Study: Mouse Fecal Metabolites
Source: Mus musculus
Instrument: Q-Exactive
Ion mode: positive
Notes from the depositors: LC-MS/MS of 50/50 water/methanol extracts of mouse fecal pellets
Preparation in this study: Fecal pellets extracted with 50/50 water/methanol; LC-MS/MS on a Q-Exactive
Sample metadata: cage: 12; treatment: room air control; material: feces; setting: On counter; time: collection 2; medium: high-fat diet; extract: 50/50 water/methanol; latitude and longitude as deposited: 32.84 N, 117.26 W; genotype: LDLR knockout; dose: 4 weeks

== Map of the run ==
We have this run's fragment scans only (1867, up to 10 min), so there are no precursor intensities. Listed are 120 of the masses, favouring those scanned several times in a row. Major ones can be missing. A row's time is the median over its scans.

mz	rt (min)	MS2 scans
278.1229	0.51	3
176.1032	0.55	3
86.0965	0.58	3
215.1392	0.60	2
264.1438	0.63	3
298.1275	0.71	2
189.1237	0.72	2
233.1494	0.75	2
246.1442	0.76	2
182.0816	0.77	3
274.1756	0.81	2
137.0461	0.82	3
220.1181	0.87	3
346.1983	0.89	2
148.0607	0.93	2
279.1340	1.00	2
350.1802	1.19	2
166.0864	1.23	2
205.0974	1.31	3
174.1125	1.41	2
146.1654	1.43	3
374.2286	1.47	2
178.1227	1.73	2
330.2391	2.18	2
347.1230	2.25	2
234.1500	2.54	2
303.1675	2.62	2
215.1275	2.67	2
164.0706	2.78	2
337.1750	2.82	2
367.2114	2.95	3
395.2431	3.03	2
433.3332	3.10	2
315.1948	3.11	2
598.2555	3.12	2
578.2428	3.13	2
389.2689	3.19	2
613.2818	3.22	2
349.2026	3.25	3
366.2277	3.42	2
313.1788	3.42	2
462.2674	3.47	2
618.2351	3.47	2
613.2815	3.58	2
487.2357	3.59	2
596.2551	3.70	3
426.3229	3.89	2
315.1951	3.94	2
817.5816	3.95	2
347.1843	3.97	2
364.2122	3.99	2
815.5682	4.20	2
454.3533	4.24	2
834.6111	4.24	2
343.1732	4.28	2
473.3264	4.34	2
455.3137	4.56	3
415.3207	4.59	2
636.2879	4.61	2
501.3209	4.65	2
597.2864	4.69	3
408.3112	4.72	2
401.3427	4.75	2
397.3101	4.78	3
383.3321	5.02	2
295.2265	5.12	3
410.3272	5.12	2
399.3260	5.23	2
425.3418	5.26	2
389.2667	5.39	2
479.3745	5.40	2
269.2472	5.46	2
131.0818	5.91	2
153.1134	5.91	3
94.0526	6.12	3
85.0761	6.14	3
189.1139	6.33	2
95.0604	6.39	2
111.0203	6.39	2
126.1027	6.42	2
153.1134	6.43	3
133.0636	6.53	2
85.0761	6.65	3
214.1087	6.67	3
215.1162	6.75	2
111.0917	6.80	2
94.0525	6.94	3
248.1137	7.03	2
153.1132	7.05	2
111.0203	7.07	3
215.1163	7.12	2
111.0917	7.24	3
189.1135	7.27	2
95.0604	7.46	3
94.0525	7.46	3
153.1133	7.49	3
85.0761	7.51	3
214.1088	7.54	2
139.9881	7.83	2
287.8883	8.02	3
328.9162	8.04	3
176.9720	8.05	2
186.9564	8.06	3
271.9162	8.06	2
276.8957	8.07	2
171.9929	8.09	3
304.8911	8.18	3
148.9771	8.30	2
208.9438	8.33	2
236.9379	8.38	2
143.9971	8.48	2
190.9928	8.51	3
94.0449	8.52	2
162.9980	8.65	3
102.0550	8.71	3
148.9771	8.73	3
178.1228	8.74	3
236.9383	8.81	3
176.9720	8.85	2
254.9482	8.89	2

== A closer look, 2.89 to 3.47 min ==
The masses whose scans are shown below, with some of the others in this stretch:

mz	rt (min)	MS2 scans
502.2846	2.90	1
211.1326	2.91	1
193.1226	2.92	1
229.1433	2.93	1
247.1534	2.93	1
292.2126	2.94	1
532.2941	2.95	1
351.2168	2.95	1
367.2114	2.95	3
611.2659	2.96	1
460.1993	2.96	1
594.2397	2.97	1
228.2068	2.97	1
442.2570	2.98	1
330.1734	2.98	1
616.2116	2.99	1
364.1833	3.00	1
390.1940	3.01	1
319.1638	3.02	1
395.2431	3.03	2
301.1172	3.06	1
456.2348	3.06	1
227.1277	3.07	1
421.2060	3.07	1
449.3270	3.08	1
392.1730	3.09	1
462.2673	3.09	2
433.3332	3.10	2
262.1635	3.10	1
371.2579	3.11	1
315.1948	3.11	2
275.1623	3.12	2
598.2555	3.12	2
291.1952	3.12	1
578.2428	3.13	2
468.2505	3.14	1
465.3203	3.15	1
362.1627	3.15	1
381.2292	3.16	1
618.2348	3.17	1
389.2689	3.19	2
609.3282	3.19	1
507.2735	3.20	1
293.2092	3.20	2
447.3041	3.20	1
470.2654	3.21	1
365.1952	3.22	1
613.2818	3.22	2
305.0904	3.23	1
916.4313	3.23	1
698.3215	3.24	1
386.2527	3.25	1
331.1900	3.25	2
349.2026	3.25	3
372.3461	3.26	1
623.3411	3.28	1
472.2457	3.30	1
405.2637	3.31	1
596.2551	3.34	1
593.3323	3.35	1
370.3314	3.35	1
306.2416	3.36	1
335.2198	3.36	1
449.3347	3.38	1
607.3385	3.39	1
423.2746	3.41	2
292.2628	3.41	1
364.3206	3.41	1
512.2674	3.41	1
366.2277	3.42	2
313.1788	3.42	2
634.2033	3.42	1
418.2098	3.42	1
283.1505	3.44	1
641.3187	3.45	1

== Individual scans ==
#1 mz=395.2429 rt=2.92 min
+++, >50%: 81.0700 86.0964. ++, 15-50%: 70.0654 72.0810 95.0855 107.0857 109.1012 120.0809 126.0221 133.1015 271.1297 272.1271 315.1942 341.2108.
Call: Mass differences fit 3 H2O to 341.2108. Low-mass fragments fit 133.1015 C10H13+, 120.0809 C8H10N+, 109.1012 C8H13+, 107.0857 C8H11+, 95.0855 C7H11+, 86.0964 C5H12N+, 81.0700 C6H9+, 72.0810 C4H10N+, 70.0654 C4H8N+. Commonly read as 120.0809 (phenylalanine immonium), 86.0964 (leucine or isoleucine immonium), 70.0654 (proline immonium), though other structures fit.

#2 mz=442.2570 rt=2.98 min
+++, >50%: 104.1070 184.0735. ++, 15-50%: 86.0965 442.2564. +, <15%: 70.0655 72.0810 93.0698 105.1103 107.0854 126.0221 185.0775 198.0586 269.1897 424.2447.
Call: Tentatively the lipid LPC 11:0;O (C19H40NO8P, [M+H]+).
Assigned peaks: 442.2564 = precursor; 424.2447 = C19H39NO7P+ (H2O lost); 269.1897 = C12H30O4P+; 184.0735 = C5H15NO4P+; 107.0854 = C8H11+; 104.1070 = C5H14NO+; 93.0698 = C7H9+; 86.0965 = C5H12N+; 72.0810 = C4H10N+; 70.0655 = C4H8N+

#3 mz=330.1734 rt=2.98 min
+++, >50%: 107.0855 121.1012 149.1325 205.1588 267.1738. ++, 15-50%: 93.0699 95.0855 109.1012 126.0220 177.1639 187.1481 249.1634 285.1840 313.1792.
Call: Ion formula probably C16H28NO4S+. A better scan would help confirm this.
Assigned peaks: 205.1588 = C14H21O+; 187.1481 = C14H19+; 177.1639 = C13H21+; 149.1325 = C11H17+; 126.0220 = C2H8NO3S+; 121.1012 = C9H13+; 109.1012 = C8H13+; 107.0855 = C8H11+; 95.0855 = C7H11+; 93.0699 = C7H9+

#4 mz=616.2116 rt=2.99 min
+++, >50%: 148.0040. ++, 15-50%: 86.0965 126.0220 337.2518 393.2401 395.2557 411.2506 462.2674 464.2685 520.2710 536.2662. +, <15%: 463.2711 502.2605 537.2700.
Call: Low-mass fragments fit 86.0965 C5H12N+. Commonly read as 86.0965 (leucine or isoleucine immonium), though other structures fit.

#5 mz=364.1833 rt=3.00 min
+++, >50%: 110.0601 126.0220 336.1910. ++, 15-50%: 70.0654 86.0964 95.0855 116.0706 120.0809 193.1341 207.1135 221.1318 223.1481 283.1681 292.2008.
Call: Low-mass fragments fit 120.0809 C8H10N+, 116.0706 C5H10NO2+, 95.0855 C7H11+, 86.0964 C5H12N+, 70.0654 C4H8N+. Commonly read as 120.0809 (phenylalanine immonium), 86.0964 (leucine or isoleucine immonium), 70.0654 (proline immonium), though other structures fit.

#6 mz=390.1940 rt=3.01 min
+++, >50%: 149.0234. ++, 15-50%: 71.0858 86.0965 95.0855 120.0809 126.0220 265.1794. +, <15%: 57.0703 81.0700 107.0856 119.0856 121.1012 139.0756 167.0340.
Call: Tentative formulas, best first: C18H32NO6S+, score 0.48. Low-mass fragments fit 121.1012 C9H13+, 120.0809 C8H10N+, 119.0856 C9H11+, 107.0856 C8H11+, 95.0855 C7H11+, 86.0965 C5H12N+, 81.0700 C6H9+, 71.0858 C5H11+, 57.0703 C4H9+. Commonly read as 120.0809 (phenylalanine immonium), 86.0965 (leucine or isoleucine immonium), though other structures fit.

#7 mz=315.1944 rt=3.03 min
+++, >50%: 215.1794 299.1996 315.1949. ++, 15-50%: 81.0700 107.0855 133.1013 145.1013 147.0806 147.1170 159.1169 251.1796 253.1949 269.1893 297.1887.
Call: Composition C20H27O3+; not identified further.
Assigned peaks: 315.1949 = precursor; 269.1893 = C19H25O+ (CH2O2 lost); 253.1949 = C19H25+ (CH2O3 lost); 251.1796 = C19H23+ (CH2O2 + H2O lost); 215.1794 = C16H23+; 159.1169 = C12H15+; 147.1170 = C11H15+; 147.0806 = C10H11O+; 145.1013 = C11H13+; 133.1013 = C10H13+; 107.0855 = C8H11+; 81.0700 = C6H9+

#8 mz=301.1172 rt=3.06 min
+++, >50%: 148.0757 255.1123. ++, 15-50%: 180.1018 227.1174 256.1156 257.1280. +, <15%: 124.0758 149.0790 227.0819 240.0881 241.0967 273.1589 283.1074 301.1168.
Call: Likely formula C16H16N2O4 ([M+H]+, ion C16H17N2O4+).
Assigned peaks: 301.1168 = precursor; 283.1074 = C16H15N2O3+ (H2O lost); 257.1280 = C15H17N2O2+ (CO2 lost); 255.1123 = C15H15N2O2+ (CH2O2 lost); 241.0967 = C14H13N2O2+ (C2H4O2 lost); 227.1174 = C14H15N2O+ (C2H2O3 lost); 227.0819 = C13H11N2O2+ (C3H6O2 lost); 180.1018 = C10H14NO2+; 148.0757 = C9H10NO+; 124.0758 = C7H10NO+

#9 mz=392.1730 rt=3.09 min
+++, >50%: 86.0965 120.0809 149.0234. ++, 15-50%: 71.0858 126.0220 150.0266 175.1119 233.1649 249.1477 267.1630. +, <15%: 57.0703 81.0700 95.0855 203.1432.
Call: Low-mass fragments fit 120.0809 C8H10N+, 95.0855 C7H11+, 86.0965 C5H12N+, 81.0700 C6H9+, 71.0858 C5H11+, 57.0703 C4H9+. Commonly read as 120.0809 (phenylalanine immonium), 86.0965 (leucine or isoleucine immonium), though other structures fit.

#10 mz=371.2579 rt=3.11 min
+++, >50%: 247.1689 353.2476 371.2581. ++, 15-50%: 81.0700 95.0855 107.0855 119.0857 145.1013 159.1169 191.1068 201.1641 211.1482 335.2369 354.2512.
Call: Mass differences fit H2O to 353.2476, 2 H2O to 335.2369. Low-mass fragments fit 159.1169 C12H15+, 145.1013 C11H13+, 119.0857 C9H11+, 107.0855 C8H11+, 95.0855 C7H11+, 81.0700 C6H9+.

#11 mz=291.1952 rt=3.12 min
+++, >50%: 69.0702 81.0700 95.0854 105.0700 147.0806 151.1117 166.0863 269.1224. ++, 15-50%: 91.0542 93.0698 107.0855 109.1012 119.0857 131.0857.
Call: Low-mass fragments fit 131.0857 C10H11+, 119.0857 C9H11+, 109.1012 C8H13+, 107.0855 C8H11+, 105.0700 C8H9+, 95.0854 C7H11+, 93.0698 C7H9+, 91.0542 C7H7+, 81.0700 C6H9+, 69.0702 C5H9+. Commonly read as 91.0542 (benzyl or tropylium), though other structures fit.

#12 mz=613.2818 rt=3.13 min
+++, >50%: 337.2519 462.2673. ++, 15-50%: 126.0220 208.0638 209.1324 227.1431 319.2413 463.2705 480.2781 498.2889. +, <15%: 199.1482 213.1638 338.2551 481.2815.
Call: [M+NH4]+ of C26H45NO10S2; a weak lead is 3-Sulfocholyltaurine, CC(CCC(=O)NCCS(=O)(=O)O)C1CCC2C3C(O)CC4CC(OS(=O)(=O)O)CCC4(C)C3CC(O)C12C or something close to it. Likely class: Steroids and steroid derivatives.
Assigned peaks: 498.2889 = C23H48NO6S2+; 462.2673 = C22H40NO9+; 227.1431 = C16H19O+; 213.1638 = C16H21+; 208.0638 = C7H14NO4S+; 199.1482 = C15H19+; 126.0220 = C2H8NO3S+
Structure candidates for C26H45NO10S2 [M+NH4]+, most likely first: 3-Sulfocholyltaurine, CC(CCC(=O)NCCS(=O)(=O)O)C1CCC2C3C(O)CC4CC(OS(=O)(=O)O)CCC4(C)C3CC(O)C12C: 28%; CC(CCC(=O)NCCS(=O)(=O)O)C1CCC2C3C(OS(=O)(=O)O)CC4CC(O)CCC4(C)C3CC(O)C12C: 14%; CC(CCC(=O)NCCS(=O)(=O)O)C1CCC2C3C(O)CC4CC(O)CCC4(C)C3CC(OS(=O)(=O)O)C12C (in silico): 3%; none of these: 55%

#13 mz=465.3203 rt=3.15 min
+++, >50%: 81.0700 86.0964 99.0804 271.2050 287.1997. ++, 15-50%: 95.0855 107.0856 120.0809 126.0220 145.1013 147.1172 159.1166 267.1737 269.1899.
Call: Low-mass fragments fit 159.1166 C12H15+, 147.1172 C11H15+, 145.1013 C11H13+, 120.0809 C8H10N+, 107.0856 C8H11+, 95.0855 C7H11+, 86.0964 C5H12N+, 81.0700 C6H9+. Commonly read as 120.0809 (phenylalanine immonium), 86.0964 (leucine or isoleucine immonium), though other structures fit.

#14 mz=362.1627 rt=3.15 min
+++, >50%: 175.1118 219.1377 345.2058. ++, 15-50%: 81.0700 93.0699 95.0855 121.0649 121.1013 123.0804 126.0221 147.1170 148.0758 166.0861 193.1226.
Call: Ion formula probably C16H28NO6S+. Another ion of the same compound would help confirm this.
Assigned peaks: 219.1377 = C14H19O2+; 193.1226 = C12H17O2+; 175.1118 = C12H15O+; 166.0861 = C9H12NO2+; 148.0758 = C9H10NO+; 147.1170 = C11H15+; 126.0221 = C2H8NO3S+; 123.0804 = C8H11O+; 121.1013 = C9H13+; 121.0649 = C8H9O+; 95.0855 = C7H11+; 93.0699 = C7H9+; 81.0700 = C6H9+

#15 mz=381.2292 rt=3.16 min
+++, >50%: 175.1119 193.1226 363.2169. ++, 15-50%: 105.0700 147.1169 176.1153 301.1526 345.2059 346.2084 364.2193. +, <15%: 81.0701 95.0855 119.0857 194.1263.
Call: Likely formula C21H32O6 ([M+H]+, ion C21H33O6+).
Assigned peaks: 363.2169 = C21H31O5+ (H2O lost); 345.2059 = C21H29O4+ (2 H2O lost); 193.1226 = C12H17O2+; 175.1119 = C12H15O+; 147.1169 = C11H15+; 119.0857 = C9H11+; 105.0700 = C8H9+; 95.0855 = C7H11+; 81.0701 = C6H9+

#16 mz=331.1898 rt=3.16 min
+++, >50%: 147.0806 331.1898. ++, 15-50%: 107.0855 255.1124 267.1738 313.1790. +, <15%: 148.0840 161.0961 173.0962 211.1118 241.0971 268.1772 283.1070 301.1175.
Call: Likely formula C20H26O4 ([M+H]+, ion C20H27O4+).
Assigned peaks: 331.1898 = precursor; 313.1790 = C20H25O3+ (H2O lost); 267.1738 = C19H23O+ (CH2O2 + H2O lost); 211.1118 = C15H15O+; 173.0962 = C12H13O+; 161.0961 = C11H13O+; 147.0806 = C10H11O+; 107.0855 = C8H11+
Structure candidates for C20H26O4 [M+H]+, most likely first: 15-Hydroxy-7-oxodehydroabietic acid, CC(C)(O)c1ccc2c(c1)C(=O)CC1C(C)(C(=O)O)CCCC21C: 14%; none of these: 86%

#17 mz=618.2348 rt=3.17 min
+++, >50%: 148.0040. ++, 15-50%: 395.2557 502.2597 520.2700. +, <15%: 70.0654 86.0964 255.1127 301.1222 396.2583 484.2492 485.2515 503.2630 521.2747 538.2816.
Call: Elutes with scan 12, and the two masses fit one molecule, C26H45NO10S2, as [M+NH4]+ there and [M+Na]+ here. [M+Na]+ of C26H45NO10S2; a weak lead is 3-Sulfocholyltaurine, CC(CCC(=O)NCCS(=O)(=O)O)C1CCC2C3C(O)CC4CC(OS(=O)(=O)O)CCC4(C)C3CC(O)C12C or something close to it. Likely class: Steroids and steroid derivatives. A better scan would help confirm this.
Assigned peaks: 538.2816 = C26H45NNaO7S+ (SO3 lost); 520.2700 = C26H43NNaO6S+ (H2O4S lost); 86.0964 = C5H12N+; 70.0654 = C4H8N+
Structure candidates for C26H45NO10S2 [M+Na]+, most likely first: 3-Sulfocholyltaurine, CC(CCC(=O)NCCS(=O)(=O)O)C1CCC2C3C(O)CC4CC(OS(=O)(=O)O)CCC4(C)C3CC(O)C12C: 11%; CC(CCC(=O)NCCS(=O)(=O)O)C1CCC2C3C(OS(=O)(=O)O)CC4CC(O)CCC4(C)C3CC(O)C12C: 7%; CC(CCC(=O)NCCS(=O)(=O)O)C1CCC2C3C(OS(=O)(=O)O)C(O)C4CC(O)CCC4(C)C3CCC12C: 6%; none of these: 76%

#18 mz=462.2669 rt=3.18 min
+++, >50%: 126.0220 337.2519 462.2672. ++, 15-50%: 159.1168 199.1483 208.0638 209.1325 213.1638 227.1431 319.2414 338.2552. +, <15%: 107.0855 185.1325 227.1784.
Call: Ion formula probably C26H40NO4S+.
Assigned peaks: 462.2672 = precursor; 337.2519 = C24H33O+; 319.2414 = C24H31+; 227.1784 = C17H23+; 227.1431 = C16H19O+; 213.1638 = C16H21+; 209.1325 = C16H17+; 208.0638 = C7H14NO4S+; 199.1483 = C15H19+; 185.1325 = C14H17+; 159.1168 = C12H15+; 126.0220 = C2H8NO3S+; 107.0855 = C8H11+

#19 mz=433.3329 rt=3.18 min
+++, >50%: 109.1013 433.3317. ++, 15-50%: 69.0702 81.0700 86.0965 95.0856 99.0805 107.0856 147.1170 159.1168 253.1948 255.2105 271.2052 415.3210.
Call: Mass differences fit H2O to 415.3210. Low-mass fragments fit 159.1168 C12H15+, 147.1170 C11H15+, 109.1013 C8H13+, 107.0856 C8H11+, 95.0856 C7H11+, 86.0965 C5H12N+, 81.0700 C6H9+, 69.0702 C5H9+. Commonly read as 86.0965 (leucine or isoleucine immonium), though other structures fit.

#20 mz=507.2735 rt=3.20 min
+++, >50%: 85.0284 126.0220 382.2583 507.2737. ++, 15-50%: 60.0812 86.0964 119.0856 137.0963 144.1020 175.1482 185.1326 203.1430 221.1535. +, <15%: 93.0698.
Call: Likely formula C23H42N2O8S ([M+H]+, ion C23H43N2O8S+).
Assigned peaks: 507.2737 = precursor; 382.2583 = C21H36NO5+; 221.1535 = C14H21O2+; 203.1430 = C14H19O+; 185.1326 = C14H17+; 175.1482 = C13H19+; 144.1020 = C7H14NO2+; 137.0963 = C9H13O+; 126.0220 = C2H8NO3S+; 119.0856 = C9H11+; 93.0698 = C7H9+; 86.0964 = C5H12N+; 85.0284 = C4H5O2+; 60.0812 = C3H10N+
Structure candidates for C23H42N2O8S [M+H]+, most likely first: C[N+](C)(C)CC(CC(=O)[O-])OC(=O)CCCCCCCC=CCCCC(=O)NCCS(=O)(=O)O (in silico): 11%; none of these: 89%

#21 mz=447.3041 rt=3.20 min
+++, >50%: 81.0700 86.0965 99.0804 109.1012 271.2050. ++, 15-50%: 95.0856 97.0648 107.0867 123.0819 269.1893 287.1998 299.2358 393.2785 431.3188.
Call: Low-mass fragments fit 109.1012 C8H13+, 107.0867 C8H11+, 95.0856 C7H11+, 86.0965 C5H12N+, 81.0700 C6H9+. Commonly read as 86.0965 (leucine or isoleucine immonium), though other structures fit.

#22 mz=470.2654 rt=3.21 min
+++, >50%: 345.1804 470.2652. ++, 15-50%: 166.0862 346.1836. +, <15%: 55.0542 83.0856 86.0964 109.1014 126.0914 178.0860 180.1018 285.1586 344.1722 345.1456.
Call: Tentative formulas, best first: C26H36N3O5+, score 0.20. Low-mass fragments fit 86.0964 C5H12N+, 83.0856 C6H11+, 55.0542 C4H7+.

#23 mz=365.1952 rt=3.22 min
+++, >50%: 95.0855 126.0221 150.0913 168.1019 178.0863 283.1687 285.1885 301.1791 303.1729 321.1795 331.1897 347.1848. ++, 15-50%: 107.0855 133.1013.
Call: Mass differences fit H2O to 347.1848, CH2O2 + H2O to 301.1791. Low-mass fragments fit 133.1013 C10H13+, 107.0855 C8H11+, 95.0855 C7H11+.

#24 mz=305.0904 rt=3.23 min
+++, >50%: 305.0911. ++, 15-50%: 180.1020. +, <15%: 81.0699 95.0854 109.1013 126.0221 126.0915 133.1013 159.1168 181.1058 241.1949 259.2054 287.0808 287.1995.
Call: Ion formula probably C18H13N2O3+. The call may need more than this one scan.

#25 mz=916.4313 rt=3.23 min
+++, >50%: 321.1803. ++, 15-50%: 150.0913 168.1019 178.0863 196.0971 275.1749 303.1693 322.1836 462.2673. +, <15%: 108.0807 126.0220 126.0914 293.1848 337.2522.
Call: Low-mass fragments fit 108.0807 C7H10N+.

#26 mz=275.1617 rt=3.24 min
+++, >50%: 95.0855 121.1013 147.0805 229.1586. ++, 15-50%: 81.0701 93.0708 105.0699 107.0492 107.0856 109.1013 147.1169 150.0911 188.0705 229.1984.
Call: Low-mass fragments fit 147.1169 C11H15+, 121.1013 C9H13+, 109.1013 C8H13+, 107.0856 C8H11+, 105.0699 C8H9+, 95.0855 C7H11+, 93.0708 C7H9+, 81.0701 C6H9+.

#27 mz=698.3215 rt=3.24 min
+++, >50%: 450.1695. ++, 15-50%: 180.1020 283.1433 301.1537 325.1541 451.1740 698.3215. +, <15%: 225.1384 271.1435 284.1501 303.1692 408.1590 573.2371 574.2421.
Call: Likely formula C35H47N5O8S ([M+H]+, ion C35H48N5O8S+). Likely class: Tetrapyrroles and derivatives.
Assigned peaks: 698.3215 = precursor; 574.2421 = C33H36NO8+; 573.2371 = C28H37N4O7S+; 408.1590 = C19H26N3O5S+; 180.1020 = C10H14NO2+

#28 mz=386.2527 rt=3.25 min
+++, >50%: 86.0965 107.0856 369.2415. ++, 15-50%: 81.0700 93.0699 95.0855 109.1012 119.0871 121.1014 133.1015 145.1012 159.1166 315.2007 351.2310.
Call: Ion formula probably C20H36NO6+.
Assigned peaks: 159.1166 = C12H15+; 145.1012 = C11H13+; 133.1015 = C10H13+; 121.1014 = C9H13+; 109.1012 = C8H13+; 107.0856 = C8H11+; 95.0855 = C7H11+; 93.0699 = C7H9+; 81.0700 = C6H9+

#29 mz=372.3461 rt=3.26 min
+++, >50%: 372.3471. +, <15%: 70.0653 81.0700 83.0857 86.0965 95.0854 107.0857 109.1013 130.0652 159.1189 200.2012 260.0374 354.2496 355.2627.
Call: Ion formula probably C22H46NO3+. A better scan would help confirm this.
Assigned peaks: 372.3471 = precursor; 200.2012 = C12H26NO+; 109.1013 = C8H13+; 107.0857 = C8H11+; 95.0854 = C7H11+; 86.0965 = C5H12N+; 83.0857 = C6H11+; 81.0700 = C6H9+; 70.0653 = C4H8N+

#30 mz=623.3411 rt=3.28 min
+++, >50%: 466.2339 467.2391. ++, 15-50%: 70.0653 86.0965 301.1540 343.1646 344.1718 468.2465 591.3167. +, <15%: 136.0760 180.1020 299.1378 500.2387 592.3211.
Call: Mass differences fit CH4O to 591.3167. Low-mass fragments fit 86.0965 C5H12N+, 70.0653 C4H8N+. Commonly read as 86.0965 (leucine or isoleucine immonium), 70.0653 (proline immonium), though other structures fit.

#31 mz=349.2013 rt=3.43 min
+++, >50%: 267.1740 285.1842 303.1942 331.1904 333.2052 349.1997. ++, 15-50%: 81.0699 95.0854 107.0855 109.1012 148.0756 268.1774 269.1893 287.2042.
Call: Likely formula C20H28O5 ([M+H]+, ion C20H29O5+).
Assigned peaks: 349.1997 = precursor; 331.1904 = C20H27O4+ (H2O lost); 303.1942 = C19H27O3+ (CH2O2 lost); 285.1842 = C19H25O2+ (CH2O2 + H2O lost); 269.1893 = C19H25O+ (CH4O4 lost); 267.1740 = C19H23O+; 109.1012 = C8H13+; 107.0855 = C8H11+; 95.0854 = C7H11+; 81.0699 = C6H9+
Structure candidates for C20H28O5 [M+H]+, most likely first: Gibberellin A14, C=C1CC23CC1CCC2C1(C)CCC(O)C(C)(C(=O)O)C1C3C(=O)O: 18%; none of these: 82%

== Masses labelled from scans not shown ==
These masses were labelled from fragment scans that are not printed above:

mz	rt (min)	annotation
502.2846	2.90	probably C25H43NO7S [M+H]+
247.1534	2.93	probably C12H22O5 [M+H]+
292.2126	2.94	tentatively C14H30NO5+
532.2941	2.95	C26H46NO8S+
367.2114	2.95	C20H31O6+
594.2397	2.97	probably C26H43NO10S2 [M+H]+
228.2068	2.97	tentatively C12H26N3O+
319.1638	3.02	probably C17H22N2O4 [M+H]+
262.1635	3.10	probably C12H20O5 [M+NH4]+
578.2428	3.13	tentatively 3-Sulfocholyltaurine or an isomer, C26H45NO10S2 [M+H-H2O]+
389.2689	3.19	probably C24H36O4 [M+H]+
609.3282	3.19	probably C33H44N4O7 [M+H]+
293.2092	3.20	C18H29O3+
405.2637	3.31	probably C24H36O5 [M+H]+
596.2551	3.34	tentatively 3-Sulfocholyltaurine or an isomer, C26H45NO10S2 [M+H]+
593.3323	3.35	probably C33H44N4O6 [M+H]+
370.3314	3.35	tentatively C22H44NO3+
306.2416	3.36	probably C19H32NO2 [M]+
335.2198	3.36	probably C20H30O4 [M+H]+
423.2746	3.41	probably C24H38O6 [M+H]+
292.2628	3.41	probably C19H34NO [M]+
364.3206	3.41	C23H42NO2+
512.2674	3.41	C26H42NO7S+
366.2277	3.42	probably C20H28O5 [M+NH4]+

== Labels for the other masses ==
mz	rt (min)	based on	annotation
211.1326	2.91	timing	probably [M+H-2H2O]+ of the molecule that gives 247.1534 (C12H22O5)
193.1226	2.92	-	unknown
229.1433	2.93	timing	probably [M+H-H2O]+ of the molecule that gives 247.1534 (C12H22O5)
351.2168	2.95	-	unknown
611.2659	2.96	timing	probably [M+NH4]+ of the molecule that gives 594.2397 (C26H43NO10S2)
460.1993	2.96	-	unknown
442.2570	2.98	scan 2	tentatively LPC 11:0;O, C19H40NO8P [M+H]+
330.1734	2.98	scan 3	tentatively C16H28NO4S+
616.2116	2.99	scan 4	unknown
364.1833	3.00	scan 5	unknown
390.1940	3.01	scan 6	unknown
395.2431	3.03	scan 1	unknown
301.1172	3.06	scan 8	probably C16H16N2O4 [M+H]+
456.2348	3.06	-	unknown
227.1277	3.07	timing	probably [M+H-H2O]+ of the molecule that gives 262.1635 (C12H20O5)
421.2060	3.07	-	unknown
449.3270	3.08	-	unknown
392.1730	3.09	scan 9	unknown
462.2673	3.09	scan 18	tentatively C26H40NO4S+
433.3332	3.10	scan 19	unknown
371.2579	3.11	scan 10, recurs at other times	unknown (perhaps background, or a peak's tail)
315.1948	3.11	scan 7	C20H27O3+
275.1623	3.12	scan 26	unknown
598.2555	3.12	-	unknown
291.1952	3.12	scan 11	unknown
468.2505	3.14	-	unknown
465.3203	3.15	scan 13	unknown
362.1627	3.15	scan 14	tentatively C16H28NO6S+
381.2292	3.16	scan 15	probably C21H32O6 [M+H]+
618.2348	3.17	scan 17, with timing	probably [M+Na]+ of the molecule that gives 613.2818 (tentatively 3-Sulfocholyltaurine or an isomer)
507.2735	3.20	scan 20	probably C23H42N2O8S [M+H]+
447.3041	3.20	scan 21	unknown
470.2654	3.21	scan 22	unknown
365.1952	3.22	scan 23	unknown
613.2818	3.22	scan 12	tentatively 3-Sulfocholyltaurine or an isomer, C26H45NO10S2 [M+NH4]+
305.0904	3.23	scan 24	tentatively C18H13N2O3+
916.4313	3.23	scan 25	unknown
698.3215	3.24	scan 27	probably C35H47N5O8S [M+H]+
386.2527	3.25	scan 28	tentatively C20H36NO6+
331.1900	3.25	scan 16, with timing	probably [M+H-H2O]+ of the molecule that gives 349.2026 (C20H28O5)
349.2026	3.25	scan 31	probably C20H28O5 [M+H]+
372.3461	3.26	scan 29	tentatively C22H46NO3+
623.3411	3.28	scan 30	unknown
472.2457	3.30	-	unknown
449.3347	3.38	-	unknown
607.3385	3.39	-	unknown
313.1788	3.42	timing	probably [M+H-2H2O]+ of the molecule that gives 366.2277 (C20H28O5)
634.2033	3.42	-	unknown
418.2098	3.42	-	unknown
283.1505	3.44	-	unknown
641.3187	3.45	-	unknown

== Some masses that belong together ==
- At 2.93 min, 3 masses probably come from one molecule, C12H22O5: 247.1534 [M+H]+, 229.1433 [M+H-H2O]+ and 211.1326 [M+H-2H2O]+.
- At 2.97 min, 2 masses probably come from one molecule, C26H43NO10S2: 594.2397 [M+H]+ and 611.2659 [M+NH4]+.
- At 3.10 min, 2 masses probably come from one molecule, C12H20O5: 262.1635 [M+NH4]+ and 227.1277 [M+H-H2O]+.
- At 3.22 min, 2 masses probably come from one molecule, tentatively 3-Sulfocholyltaurine or an isomer (C26H45NO10S2): 613.2818 [M+NH4]+ and 618.2348 [M+Na]+.
- At 3.25 min, 2 masses probably come from one molecule, C20H28O5: 349.2026 [M+H]+ and 331.1900 [M+H-H2O]+.
- At 3.42 min, 2 masses probably come from one molecule, C20H28O5: 366.2277 [M+NH4]+ and 313.1788 [M+H-2H2O]+.